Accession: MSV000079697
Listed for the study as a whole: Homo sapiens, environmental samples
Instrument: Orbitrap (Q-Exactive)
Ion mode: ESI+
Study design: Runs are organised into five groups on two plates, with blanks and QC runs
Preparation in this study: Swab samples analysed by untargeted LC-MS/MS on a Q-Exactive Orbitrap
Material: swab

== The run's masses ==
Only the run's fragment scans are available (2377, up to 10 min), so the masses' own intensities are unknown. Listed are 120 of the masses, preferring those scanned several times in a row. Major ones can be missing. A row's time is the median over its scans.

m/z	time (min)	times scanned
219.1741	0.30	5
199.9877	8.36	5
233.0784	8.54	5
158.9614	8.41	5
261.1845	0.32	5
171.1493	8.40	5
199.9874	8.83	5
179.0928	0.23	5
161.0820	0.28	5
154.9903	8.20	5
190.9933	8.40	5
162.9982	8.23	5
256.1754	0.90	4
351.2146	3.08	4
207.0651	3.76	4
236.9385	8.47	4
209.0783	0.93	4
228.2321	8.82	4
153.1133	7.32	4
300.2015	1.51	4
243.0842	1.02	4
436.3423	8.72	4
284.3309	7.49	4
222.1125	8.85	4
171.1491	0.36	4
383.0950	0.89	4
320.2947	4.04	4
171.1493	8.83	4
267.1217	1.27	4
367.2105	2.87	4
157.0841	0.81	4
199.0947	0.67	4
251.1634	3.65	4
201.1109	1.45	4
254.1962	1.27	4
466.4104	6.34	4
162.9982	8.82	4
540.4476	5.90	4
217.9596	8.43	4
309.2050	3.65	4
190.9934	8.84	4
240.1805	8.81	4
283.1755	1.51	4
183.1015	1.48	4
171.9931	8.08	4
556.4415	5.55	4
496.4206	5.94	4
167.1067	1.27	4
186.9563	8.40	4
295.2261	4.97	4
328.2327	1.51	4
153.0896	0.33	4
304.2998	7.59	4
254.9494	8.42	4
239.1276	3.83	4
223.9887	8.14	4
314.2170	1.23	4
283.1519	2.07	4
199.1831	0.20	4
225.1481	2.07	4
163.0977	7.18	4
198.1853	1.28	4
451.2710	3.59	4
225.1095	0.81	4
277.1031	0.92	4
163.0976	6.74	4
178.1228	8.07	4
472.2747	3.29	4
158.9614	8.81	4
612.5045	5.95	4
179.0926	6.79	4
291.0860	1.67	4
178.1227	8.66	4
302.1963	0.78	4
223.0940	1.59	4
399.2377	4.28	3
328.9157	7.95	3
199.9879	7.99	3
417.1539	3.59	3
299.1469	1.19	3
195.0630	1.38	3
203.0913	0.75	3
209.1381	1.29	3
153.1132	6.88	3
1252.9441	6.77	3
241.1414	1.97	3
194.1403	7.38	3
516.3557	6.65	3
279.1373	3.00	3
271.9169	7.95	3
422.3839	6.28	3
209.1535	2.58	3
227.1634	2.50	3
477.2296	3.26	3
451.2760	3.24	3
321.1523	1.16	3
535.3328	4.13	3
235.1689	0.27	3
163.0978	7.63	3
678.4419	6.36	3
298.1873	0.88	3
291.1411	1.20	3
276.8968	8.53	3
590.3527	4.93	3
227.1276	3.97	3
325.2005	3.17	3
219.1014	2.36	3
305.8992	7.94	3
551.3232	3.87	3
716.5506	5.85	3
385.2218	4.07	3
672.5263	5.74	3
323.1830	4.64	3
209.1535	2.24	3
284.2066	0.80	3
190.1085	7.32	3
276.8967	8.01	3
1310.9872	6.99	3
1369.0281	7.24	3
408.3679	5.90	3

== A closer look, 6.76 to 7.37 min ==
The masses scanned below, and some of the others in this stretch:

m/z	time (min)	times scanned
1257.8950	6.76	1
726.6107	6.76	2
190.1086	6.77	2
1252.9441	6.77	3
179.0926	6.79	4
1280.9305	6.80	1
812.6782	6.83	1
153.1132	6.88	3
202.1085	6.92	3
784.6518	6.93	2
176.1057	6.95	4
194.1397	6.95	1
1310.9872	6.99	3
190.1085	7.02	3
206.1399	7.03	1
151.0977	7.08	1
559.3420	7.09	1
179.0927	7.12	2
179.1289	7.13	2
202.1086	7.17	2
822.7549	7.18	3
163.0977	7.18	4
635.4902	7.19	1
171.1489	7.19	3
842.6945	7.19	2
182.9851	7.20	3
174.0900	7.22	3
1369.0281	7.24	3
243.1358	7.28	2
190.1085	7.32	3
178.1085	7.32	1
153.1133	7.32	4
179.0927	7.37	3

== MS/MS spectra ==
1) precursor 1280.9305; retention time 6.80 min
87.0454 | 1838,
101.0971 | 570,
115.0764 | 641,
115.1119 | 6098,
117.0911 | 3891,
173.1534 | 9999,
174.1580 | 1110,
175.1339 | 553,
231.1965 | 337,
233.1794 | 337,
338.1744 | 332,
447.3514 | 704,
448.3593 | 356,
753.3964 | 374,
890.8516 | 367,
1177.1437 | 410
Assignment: By mass alone: 117.0911 C6H13O2+, 115.1119 C7H15O+.

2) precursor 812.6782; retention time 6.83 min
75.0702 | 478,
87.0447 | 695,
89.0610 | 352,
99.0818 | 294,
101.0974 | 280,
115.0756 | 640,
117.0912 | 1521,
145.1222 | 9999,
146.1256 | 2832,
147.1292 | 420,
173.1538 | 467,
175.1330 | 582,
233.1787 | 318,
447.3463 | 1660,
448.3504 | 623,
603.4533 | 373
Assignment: Ion formula probably C49H91NNaO6+. Another ion of the same compound would help confirm this.

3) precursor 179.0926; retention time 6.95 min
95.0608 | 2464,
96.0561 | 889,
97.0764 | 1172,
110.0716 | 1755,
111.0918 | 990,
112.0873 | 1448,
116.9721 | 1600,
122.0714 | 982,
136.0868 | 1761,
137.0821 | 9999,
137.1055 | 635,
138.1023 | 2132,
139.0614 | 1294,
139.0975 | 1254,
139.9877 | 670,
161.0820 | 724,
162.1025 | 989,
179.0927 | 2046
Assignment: Precursor loses C2H2O to 137.0821, HNCO to 136.0868. Likely formula C8H10N4O ([M+H]+, ion C8H11N4O+).

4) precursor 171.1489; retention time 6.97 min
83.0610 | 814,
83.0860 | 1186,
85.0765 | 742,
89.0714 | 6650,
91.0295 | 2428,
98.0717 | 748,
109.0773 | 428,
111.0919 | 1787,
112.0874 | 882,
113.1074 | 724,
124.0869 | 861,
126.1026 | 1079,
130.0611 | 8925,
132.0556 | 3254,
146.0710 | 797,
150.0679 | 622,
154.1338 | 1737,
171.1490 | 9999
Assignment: Ion formula probably C9H19N2O+. This scan alone may not settle the call.

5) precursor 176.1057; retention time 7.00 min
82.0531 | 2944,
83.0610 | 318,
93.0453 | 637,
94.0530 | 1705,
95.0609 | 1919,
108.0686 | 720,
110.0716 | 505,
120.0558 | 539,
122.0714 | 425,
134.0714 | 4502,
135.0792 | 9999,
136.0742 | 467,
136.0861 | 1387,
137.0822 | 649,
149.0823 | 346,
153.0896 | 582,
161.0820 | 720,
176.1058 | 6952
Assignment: By mass alone: 137.0822 C6H9N4+, 134.0714 C7H8N3+.

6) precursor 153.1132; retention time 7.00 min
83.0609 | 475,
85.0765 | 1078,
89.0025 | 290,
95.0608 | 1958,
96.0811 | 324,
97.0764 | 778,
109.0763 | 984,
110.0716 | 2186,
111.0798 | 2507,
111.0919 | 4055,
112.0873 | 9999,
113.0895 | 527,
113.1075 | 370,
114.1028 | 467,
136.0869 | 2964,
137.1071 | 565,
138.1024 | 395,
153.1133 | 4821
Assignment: The ion is C7H13N4+.

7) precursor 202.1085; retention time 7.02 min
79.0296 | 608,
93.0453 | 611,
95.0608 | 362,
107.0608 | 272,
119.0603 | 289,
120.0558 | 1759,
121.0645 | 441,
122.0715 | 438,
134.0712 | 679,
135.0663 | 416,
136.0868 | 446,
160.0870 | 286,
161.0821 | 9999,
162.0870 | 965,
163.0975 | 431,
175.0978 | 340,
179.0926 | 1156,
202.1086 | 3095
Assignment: The ion is C10H12N5+.

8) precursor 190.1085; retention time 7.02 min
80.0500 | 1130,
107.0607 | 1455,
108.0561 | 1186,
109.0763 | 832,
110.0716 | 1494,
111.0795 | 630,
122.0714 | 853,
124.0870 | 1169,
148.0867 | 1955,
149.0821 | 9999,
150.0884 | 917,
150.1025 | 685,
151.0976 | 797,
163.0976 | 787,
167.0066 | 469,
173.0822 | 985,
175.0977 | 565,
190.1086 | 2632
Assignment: The ion is C9H12N5+.

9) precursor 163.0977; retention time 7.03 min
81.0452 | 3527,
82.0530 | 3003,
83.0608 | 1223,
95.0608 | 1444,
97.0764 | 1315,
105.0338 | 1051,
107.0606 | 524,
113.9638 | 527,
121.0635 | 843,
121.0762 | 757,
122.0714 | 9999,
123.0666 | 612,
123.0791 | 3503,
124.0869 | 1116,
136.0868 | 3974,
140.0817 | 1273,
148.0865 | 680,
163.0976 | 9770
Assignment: The ion is C8H11N4+.

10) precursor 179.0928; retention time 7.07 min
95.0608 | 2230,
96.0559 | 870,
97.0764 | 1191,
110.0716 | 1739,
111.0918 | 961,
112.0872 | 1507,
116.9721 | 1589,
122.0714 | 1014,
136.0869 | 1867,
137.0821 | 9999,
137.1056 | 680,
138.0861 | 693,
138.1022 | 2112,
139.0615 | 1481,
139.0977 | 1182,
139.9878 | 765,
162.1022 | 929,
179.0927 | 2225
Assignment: Precursor loses C2H2O to 137.0821, HNCO to 136.0869. Likely formula C8H10N4O ([M+H]+, ion C8H11N4O+).

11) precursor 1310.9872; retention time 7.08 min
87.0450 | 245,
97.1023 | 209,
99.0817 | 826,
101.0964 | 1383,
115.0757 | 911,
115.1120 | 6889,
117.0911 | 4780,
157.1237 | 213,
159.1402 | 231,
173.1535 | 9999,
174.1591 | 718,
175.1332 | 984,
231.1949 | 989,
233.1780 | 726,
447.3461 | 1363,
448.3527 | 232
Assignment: By mass alone: 117.0911 C6H13O2+, 115.1120 C7H15O+, 115.0757 C6H11O2+, 101.0964 C6H13O+.

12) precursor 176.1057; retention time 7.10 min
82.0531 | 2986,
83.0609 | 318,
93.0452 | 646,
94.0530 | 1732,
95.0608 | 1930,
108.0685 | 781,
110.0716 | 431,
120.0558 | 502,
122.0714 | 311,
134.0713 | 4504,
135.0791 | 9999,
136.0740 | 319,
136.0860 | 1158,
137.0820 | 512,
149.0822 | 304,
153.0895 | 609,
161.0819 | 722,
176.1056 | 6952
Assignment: By mass alone: 134.0713 C7H8N3+.

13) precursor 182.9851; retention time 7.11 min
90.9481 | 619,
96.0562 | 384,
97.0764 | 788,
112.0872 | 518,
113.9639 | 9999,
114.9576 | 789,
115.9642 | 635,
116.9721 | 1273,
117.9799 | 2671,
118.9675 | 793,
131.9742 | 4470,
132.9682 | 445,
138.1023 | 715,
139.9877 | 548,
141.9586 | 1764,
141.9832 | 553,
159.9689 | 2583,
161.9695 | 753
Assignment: Reads as inorganic or metal-containing ion.

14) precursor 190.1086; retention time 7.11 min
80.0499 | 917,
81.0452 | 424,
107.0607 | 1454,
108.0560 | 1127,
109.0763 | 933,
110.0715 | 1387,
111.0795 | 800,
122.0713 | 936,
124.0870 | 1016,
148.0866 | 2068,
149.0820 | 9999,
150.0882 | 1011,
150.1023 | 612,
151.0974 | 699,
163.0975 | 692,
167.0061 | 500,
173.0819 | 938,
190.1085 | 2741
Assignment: The ion is C9H12N5+.

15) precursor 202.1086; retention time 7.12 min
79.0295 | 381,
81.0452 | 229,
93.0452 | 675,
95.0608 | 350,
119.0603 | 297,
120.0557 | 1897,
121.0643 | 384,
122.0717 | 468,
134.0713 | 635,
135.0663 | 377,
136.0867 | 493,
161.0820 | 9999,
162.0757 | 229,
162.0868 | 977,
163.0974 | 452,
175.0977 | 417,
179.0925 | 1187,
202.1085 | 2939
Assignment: The ion is C10H12N5+.

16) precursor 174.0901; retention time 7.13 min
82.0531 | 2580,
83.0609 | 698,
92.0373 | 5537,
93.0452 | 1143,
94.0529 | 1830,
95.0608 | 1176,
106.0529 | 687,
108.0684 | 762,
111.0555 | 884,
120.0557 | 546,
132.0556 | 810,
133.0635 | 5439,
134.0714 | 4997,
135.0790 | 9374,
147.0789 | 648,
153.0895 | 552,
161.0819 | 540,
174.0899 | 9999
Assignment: By mass alone: 134.0714 C7H8N3+, 132.0556 C7H6N3+, 120.0557 C6H6N3+.

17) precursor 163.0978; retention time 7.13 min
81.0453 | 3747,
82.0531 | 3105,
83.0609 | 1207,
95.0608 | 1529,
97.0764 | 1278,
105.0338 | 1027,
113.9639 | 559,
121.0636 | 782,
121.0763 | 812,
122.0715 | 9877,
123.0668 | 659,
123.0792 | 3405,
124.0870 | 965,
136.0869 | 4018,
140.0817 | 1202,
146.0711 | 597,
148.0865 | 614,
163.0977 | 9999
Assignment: The ion is C8H11N4+.

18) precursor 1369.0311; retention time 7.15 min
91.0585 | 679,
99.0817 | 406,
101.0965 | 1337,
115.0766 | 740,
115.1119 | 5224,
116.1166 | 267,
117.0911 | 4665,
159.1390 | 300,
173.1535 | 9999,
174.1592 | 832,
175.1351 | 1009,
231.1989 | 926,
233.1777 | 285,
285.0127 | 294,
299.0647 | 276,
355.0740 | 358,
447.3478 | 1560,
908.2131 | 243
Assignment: By mass alone: 117.0911 C6H13O2+, 115.1119 C7H15O+, 101.0965 C6H13O+.

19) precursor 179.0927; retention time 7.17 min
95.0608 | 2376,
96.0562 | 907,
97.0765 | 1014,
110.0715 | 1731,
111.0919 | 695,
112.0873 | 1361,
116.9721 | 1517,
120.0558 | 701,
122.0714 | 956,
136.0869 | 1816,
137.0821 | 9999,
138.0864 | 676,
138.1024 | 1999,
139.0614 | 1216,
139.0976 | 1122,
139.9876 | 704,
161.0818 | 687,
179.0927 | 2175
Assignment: Precursor loses C2H2O to 137.0821, HNCO to 136.0869. Likely formula C8H10N4O ([M+H]+, ion C8H11N4O+).

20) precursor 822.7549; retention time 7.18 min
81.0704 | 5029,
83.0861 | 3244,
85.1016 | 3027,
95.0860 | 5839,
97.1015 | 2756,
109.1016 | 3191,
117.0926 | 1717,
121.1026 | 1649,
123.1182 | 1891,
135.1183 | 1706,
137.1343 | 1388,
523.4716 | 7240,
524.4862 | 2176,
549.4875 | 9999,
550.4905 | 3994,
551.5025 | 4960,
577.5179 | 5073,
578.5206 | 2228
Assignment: Lipid: TG 48:1 (C51H96O6, [M+NH4]+). Sum composition; the individual chains are not resolved.

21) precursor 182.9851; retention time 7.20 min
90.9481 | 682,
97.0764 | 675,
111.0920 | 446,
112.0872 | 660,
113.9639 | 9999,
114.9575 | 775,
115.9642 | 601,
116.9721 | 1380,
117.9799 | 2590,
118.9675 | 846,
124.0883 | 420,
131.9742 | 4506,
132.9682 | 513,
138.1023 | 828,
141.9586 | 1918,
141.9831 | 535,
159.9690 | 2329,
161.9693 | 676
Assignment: Reads as inorganic or metal-containing ion.

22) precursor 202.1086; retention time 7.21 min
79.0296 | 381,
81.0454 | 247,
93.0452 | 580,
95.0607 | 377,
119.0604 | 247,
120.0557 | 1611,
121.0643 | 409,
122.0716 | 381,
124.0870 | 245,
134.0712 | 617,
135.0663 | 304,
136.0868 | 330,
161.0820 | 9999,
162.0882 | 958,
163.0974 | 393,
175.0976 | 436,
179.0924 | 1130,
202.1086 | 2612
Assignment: The ion is C10H12N5+.

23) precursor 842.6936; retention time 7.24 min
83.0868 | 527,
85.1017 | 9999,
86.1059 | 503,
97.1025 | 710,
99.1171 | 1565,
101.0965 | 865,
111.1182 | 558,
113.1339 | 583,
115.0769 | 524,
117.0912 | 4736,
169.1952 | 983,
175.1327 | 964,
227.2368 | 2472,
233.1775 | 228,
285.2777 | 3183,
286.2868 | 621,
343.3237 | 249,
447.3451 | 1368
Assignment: By mass alone: 169.1952 C12H25+, 117.0912 C6H13O2+, 101.0965 C6H13O+, 99.1171 C7H15+, 85.1017 C6H13+.

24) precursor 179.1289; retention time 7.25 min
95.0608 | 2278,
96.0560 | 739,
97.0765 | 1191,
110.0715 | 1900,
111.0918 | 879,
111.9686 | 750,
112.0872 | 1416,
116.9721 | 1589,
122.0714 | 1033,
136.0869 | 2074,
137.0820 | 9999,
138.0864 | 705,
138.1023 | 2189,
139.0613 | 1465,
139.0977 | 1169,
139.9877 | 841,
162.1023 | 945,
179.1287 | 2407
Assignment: The ion is C9H15N4+.

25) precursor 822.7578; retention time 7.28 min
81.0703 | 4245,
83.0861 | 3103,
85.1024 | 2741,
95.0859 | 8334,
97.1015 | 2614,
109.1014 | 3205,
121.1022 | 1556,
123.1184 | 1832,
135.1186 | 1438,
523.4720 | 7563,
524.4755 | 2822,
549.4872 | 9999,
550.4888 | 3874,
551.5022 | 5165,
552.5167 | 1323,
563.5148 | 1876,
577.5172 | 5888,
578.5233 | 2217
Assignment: triacylglycerol; TG 48:1; C51H96O6; [M+NH4]+. Sum composition; the individual chains are not resolved.

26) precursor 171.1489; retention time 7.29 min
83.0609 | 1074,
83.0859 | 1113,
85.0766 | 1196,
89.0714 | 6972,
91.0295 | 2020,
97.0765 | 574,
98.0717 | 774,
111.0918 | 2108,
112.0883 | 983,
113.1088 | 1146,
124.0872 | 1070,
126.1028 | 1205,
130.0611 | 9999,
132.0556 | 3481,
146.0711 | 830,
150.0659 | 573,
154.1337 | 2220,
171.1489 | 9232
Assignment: Ion formula probably C9H19N2O+. This scan alone may not settle the call.

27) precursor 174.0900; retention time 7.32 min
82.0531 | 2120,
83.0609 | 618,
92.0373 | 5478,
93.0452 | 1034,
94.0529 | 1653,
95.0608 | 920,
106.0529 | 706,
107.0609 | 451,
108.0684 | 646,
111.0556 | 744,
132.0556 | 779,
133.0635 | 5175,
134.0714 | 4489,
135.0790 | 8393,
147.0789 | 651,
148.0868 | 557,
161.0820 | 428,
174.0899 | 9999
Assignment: By mass alone: 132.0556 C7H6N3+, 107.0609 C6H7N2+.

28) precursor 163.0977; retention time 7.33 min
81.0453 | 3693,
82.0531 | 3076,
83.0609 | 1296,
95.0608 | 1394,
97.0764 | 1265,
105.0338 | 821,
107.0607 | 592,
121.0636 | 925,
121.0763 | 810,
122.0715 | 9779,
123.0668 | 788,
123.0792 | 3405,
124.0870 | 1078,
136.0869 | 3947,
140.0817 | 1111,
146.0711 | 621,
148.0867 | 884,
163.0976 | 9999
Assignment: The ion is C8H11N4+.

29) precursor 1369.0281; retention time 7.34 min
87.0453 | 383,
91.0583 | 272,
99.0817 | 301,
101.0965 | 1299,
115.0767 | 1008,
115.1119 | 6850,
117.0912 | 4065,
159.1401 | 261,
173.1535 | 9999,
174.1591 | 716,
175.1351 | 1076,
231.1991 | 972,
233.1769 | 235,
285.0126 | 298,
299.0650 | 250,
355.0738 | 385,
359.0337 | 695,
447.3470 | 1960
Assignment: By mass alone: 117.0912 C6H13O2+, 115.1119 C7H15O+, 101.0965 C6H13O+.

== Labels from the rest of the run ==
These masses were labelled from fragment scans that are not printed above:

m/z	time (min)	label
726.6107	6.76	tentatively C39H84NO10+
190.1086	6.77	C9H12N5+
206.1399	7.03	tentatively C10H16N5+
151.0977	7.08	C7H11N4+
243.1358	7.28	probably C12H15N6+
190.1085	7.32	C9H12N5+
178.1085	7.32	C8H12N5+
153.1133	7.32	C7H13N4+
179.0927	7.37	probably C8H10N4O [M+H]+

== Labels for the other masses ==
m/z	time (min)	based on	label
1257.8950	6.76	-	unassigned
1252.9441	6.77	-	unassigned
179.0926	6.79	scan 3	probably C8H10N4O [M+H]+
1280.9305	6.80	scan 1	unassigned
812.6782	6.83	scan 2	tentatively C49H91NNaO6+
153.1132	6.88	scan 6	C7H13N4+
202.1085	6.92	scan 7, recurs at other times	C10H12N5+ (perhaps background, or a peak's tail)
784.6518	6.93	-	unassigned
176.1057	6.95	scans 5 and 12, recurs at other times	unassigned (perhaps background, or a peak's tail)
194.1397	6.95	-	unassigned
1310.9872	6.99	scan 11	unassigned
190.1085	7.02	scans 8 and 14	C9H12N5+
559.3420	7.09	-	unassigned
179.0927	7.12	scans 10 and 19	probably C8H10N4O [M+H]+
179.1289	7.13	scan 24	C9H15N4+
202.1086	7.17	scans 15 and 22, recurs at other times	C10H12N5+ (perhaps background, or a peak's tail)
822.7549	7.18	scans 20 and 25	TG 48:1, C51H96O6 [M+NH4]+
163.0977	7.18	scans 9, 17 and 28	C8H11N4+
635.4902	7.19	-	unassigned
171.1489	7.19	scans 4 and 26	tentatively C9H19N2O+
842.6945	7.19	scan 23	unassigned
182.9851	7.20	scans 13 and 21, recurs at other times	probably an inorganic or metal-containing ion (perhaps background, or a peak's tail)
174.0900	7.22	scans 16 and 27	unassigned
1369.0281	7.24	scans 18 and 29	unassigned